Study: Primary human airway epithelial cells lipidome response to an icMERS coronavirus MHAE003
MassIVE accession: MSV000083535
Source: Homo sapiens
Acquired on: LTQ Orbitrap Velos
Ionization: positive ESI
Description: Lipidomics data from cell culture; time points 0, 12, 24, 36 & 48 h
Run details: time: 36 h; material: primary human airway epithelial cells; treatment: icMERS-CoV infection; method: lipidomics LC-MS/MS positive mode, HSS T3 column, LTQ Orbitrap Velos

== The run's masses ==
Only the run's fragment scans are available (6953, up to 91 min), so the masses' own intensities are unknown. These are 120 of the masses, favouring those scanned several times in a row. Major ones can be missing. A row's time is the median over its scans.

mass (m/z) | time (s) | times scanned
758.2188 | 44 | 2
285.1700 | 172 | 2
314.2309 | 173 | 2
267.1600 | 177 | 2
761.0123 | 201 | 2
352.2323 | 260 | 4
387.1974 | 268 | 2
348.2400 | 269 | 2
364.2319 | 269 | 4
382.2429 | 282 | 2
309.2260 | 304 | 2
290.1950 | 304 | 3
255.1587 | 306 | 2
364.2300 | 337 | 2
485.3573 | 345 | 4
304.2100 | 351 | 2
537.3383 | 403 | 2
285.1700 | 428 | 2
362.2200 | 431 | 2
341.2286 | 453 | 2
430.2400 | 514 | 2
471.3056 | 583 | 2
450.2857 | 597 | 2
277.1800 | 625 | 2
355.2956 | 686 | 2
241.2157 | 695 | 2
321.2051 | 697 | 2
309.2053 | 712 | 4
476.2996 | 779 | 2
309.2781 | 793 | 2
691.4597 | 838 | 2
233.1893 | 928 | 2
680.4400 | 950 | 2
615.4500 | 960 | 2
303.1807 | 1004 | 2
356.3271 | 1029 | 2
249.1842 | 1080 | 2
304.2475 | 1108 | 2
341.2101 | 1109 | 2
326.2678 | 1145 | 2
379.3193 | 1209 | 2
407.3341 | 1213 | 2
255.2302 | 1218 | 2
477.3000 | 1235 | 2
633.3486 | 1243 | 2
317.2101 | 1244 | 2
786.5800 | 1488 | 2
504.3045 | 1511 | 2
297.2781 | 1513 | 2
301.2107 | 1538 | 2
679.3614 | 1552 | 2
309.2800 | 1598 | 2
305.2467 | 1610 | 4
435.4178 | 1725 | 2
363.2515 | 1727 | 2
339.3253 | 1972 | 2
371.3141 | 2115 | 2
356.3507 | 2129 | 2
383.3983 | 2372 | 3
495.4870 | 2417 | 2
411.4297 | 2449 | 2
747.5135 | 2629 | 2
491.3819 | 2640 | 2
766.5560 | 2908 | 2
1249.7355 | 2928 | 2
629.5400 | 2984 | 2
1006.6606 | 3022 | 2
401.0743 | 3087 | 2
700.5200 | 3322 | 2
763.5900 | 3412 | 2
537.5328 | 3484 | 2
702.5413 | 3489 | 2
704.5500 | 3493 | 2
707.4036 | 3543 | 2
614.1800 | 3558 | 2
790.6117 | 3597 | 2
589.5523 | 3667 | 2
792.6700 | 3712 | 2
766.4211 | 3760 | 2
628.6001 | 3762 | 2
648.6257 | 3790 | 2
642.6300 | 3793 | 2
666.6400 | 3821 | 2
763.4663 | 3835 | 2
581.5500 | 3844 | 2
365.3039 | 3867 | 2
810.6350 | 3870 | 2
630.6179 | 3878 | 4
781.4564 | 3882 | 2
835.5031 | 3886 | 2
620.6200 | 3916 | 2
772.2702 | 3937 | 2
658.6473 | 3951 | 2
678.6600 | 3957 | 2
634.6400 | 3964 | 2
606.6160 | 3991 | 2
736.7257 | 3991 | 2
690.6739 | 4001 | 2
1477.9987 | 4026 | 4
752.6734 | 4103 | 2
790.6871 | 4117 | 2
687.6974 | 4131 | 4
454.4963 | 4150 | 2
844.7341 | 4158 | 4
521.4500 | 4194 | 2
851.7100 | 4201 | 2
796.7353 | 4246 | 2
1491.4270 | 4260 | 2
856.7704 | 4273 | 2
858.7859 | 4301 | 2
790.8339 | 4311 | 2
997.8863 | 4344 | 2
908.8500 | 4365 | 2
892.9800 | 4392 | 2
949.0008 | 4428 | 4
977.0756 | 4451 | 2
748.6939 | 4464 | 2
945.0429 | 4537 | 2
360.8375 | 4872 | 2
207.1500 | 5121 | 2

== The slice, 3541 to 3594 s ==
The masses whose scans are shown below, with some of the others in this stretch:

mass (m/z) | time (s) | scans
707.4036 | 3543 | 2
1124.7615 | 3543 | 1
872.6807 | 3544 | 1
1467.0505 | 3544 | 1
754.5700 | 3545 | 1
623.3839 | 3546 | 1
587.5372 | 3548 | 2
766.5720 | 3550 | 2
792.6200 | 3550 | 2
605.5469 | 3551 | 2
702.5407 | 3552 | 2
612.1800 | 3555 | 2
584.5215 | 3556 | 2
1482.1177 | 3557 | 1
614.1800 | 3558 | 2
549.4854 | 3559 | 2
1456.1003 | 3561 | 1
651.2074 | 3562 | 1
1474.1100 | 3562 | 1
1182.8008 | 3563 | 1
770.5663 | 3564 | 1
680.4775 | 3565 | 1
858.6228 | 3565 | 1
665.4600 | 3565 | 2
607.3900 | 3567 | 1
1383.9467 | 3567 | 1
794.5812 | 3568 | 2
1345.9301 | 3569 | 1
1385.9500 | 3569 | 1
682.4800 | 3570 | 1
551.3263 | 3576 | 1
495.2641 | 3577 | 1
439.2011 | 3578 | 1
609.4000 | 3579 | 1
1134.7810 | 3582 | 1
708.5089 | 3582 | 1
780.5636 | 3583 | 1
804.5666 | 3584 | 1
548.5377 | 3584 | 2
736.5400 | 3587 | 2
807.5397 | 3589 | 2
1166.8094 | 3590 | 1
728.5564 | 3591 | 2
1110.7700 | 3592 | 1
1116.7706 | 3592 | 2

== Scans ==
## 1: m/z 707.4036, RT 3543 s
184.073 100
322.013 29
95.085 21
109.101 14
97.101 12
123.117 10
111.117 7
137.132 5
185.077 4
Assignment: Low-mass fragments fit 123.117 C9H15+, 111.117 C8H15+, 109.101 C8H13+, 97.101 C7H13+, 95.085 C7H11+.

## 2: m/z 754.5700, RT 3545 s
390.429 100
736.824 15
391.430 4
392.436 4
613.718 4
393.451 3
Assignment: Ion formula C43H81NO7P+; adduct and structure open. A better scan would help confirm this. Some main peaks are unassigned, so the spectrum may be mixed.

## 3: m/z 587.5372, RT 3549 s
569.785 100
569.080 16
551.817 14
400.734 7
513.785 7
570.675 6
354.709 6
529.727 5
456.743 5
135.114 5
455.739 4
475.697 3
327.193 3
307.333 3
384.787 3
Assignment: Likely inorganic or metal-containing ion. (p = 0.65)

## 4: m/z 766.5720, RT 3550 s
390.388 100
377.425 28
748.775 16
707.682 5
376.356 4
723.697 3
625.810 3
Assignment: Best ion formula, uncertain: C44H81NO7P+.

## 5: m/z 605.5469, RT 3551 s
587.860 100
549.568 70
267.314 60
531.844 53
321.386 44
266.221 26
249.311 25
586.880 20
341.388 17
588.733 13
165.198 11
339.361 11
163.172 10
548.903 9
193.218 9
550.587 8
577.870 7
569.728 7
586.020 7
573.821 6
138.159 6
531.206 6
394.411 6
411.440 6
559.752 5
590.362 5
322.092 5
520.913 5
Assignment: Ion formula C39H73O4+; adduct and structure open. A better scan would help confirm this.

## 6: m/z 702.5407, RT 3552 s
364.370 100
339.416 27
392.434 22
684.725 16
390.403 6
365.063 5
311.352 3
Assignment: Probably PE 34:0, C39H78NO8P, as [M+H-H2O]+. A better scan would help confirm this. (p = 0.76)

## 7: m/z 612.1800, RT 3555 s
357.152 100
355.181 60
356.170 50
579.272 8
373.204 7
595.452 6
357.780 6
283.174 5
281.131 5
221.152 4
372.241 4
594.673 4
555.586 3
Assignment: Likely siloxane background ion. A better scan would help confirm this. (p = 0.93)

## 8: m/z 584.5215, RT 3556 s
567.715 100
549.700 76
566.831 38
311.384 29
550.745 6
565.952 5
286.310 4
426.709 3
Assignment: Ion formula C35H70NO5+; adduct and structure open. A better scan would help confirm this. Some main peaks are unassigned, so the spectrum may be mixed.

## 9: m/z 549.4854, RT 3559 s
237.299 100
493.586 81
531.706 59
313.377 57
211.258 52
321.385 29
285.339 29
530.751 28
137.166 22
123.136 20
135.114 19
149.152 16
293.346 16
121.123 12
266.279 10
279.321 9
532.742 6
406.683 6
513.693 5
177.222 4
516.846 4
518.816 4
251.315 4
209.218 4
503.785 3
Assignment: Ion formula C35H65O4+; adduct and structure open. A better scan would help confirm this.

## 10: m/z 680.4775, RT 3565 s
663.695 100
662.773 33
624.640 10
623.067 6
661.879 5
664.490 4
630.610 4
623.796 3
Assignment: Best ion formula, uncertain: C42H67NO4P+. Another ion of the same compound would help confirm this. Some main peaks are unassigned, so the spectrum may be mixed.

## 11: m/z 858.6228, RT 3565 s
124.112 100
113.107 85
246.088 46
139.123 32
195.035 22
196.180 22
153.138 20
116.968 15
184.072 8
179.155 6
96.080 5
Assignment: Low-mass fragments fit 153.138 C9H17N2+, 139.123 C8H15N2+, 124.112 C8H14N+, 113.107 C6H13N2+.

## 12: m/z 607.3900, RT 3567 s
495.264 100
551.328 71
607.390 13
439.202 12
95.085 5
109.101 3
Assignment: Neutral losses: C4H8 to 551.328. Assigned product ions: 551.328 C34H48O4P+, 495.264 C30H40O4P+, 439.202 C26H32O4P+, 95.085 C7H11+. C38H56O4P+; most likely C38H55O4P as [M+H]+. No structure assigned. (p = 0.80).
Candidates for C38H55O4P [M+H]+, with the chance of each: CC(C)(C)c1ccc(OP(=O)(Oc2ccc(C(C)(C)C)cc2C(C)(C)C)Oc2ccc(C(C)(C)C)cc2C(C)(C)C)cc1 (in silico) (0.15); (2-tert-butylphenyl) bis(2,4-ditert-butylphenyl) phosphate, CC(C)(C)c1ccc(OP(=O)(Oc2ccccc2C(C)(C)C)Oc2ccc(C(C)(C)C)cc2C(C)(C)C)c(C(C)(C)C)c1 (0.06); other (0.79)

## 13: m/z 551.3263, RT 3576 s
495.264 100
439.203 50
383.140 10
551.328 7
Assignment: Neutral losses: C4H8 to 495.264. Assigned product ions: 495.264 C30H40O4P+, 439.203 C26H32O4P+, 383.140 C22H24O4P+. C34H48O4P+; most likely C34H47O4P as [M+H]+. No structure assigned. (p = 0.75).
Candidates for C34H47O4P [M+H]+, with the chance of each: bis(2,4-ditert-butylphenyl) phenyl phosphate, CC(C)(C)c1ccc(OP(=O)(Oc2ccccc2)Oc2ccc(C(C)(C)C)cc2C(C)(C)C)c(C(C)(C)C)c1 (0.28); CC(C)(C)c1ccc(OP(=O)(Oc2ccc(C(C)(C)C)cc2)Oc2ccc(C(C)(C)C)cc2C(C)(C)C)cc1 (in silico) (0.03); other (0.69)

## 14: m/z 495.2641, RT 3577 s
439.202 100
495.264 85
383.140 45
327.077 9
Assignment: Neutral losses: C4H8 to 439.202. Fragments: 439.202 C26H32O4P+, 383.140 C22H24O4P+. [M+H]+ of C30H39O4P; best candidate, uncertain: tris(4-tert-butylphenyl) phosphate, CC(C)(C)c1ccc(OP(=O)(Oc2ccc(C(C)(C)C)cc2)Oc2ccc(C(C)(C)C)cc2)cc1. (p = 0.53). Class: Organic phosphoric acids and derivatives.
Candidates for C30H39O4P [M+H]+, with the chance of each: tris(4-tert-butylphenyl) phosphate, CC(C)(C)c1ccc(OP(=O)(Oc2ccc(C(C)(C)C)cc2)Oc2ccc(C(C)(C)C)cc2)cc1 (0.53); Tris(tert-butylphenyl) phosphate, CC(C)(C)c1ccccc1OP(=O)(Oc1ccccc1C(C)(C)C)Oc1ccccc1C(C)(C)C (0.09); tris[4-(2-methylpropyl)phenyl] phosphate, CC(C)Cc1ccc(OP(=O)(Oc2ccc(CC(C)C)cc2)Oc2ccc(CC(C)C)cc2)cc1 (0.06); other (0.32)

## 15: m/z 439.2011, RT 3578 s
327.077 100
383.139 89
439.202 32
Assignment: Neutral losses: C4H8 to 383.139. Assigned ions: 383.139 C22H24O4P+, 327.077 C18H16O4P+. C26H32O4P+; most likely C26H31O4P as [M+H]+. No structure assigned. (p = 0.78)

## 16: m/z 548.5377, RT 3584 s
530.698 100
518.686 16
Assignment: Ion formula C36H70NO2+; adduct and structure open. A better scan would help confirm this. Some main peaks are unassigned, so the spectrum may be mixed.

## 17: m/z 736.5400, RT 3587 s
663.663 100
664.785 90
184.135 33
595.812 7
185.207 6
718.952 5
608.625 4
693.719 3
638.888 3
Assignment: Best ion formula, uncertain: C51H71NNaO+. A better scan would help confirm this. Some main peaks are unassigned, so the spectrum may be mixed.

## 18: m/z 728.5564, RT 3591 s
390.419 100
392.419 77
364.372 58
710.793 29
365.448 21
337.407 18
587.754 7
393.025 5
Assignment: Best ion formula, uncertain: C41H79NO7P+.

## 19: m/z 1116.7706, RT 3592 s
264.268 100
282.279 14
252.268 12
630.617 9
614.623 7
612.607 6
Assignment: Fragment formulas: 282.279 C18H36NO+, 264.268 C18H34N+, 252.268 C17H34N+. Tentatively iGb3Cer d18:1/24:1, CCCCCCCCC=CCCCCCCCCCCCCCC(=O)NC(COC1OC(CO)C(OC2OC(CO)C(O)C(OC3OC(CO)C(O)C(O)C3O)C2O)C(O)C1O)C(O)C=CCCCCCCCCCCCCC or a related isomer (C60H111NO18, [M+H-H2O]+). (p = 0.51) Class: Sphingolipids.

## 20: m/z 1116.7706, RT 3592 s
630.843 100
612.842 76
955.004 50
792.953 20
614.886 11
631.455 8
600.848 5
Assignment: Best ion formula, uncertain: C60H110NO17+. A better scan would help confirm this. Some main peaks are unassigned, so the spectrum may be mixed.

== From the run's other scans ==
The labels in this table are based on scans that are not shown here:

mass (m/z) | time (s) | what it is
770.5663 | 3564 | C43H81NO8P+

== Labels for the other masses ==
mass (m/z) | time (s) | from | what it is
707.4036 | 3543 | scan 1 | unassigned
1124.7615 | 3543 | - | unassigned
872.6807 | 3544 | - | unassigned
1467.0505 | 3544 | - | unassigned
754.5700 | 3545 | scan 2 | probably C43H81NO7P+ (the spectrum may be mixed)
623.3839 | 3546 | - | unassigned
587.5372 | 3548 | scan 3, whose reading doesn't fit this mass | unassigned
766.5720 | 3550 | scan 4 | tentatively C44H81NO7P+
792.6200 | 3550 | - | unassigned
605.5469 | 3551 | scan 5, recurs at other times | probably C39H73O4+ (perhaps background, or a peak's tail)
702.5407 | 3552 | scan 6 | likely PE 34:0, C39H78NO8P [M+H-H2O]+
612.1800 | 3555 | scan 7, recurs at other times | probably a siloxane background ion (perhaps background, or a peak's tail)
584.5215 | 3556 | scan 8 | probably C35H70NO5+ (the spectrum may be mixed)
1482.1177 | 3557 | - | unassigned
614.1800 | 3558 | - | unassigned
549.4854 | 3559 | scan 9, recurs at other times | probably C35H65O4+ (perhaps background, or a peak's tail)
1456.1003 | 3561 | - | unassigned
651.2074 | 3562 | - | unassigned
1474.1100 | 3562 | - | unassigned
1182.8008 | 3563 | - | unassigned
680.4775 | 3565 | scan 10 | tentatively C42H67NO4P+ (the spectrum may be mixed)
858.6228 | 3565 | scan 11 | unassigned
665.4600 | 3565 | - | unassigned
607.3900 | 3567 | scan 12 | probably C38H55O4P [M+H]+
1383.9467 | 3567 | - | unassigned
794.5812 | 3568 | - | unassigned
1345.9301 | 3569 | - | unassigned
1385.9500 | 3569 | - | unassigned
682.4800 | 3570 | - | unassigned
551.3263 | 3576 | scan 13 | probably C34H47O4P [M+H]+
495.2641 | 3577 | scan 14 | tentatively tris(4-tert-butylphenyl) phosphate, C30H39O4P [M+H]+, usually a lab contaminant
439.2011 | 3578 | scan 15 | probably C26H31O4P [M+H]+
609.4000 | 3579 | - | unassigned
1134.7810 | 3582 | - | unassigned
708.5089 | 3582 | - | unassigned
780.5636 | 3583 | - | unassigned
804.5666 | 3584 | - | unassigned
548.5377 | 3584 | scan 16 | probably C36H70NO2+ (the spectrum may be mixed)
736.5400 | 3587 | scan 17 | tentatively C51H71NNaO+ (the spectrum may be mixed)
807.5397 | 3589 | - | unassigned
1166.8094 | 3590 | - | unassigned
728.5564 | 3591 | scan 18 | tentatively C41H79NO7P+
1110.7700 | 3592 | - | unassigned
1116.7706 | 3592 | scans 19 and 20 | tentatively iGb3Cer d18:1/24:1 or an isomer, C60H111NO18 [M+H-H2O]+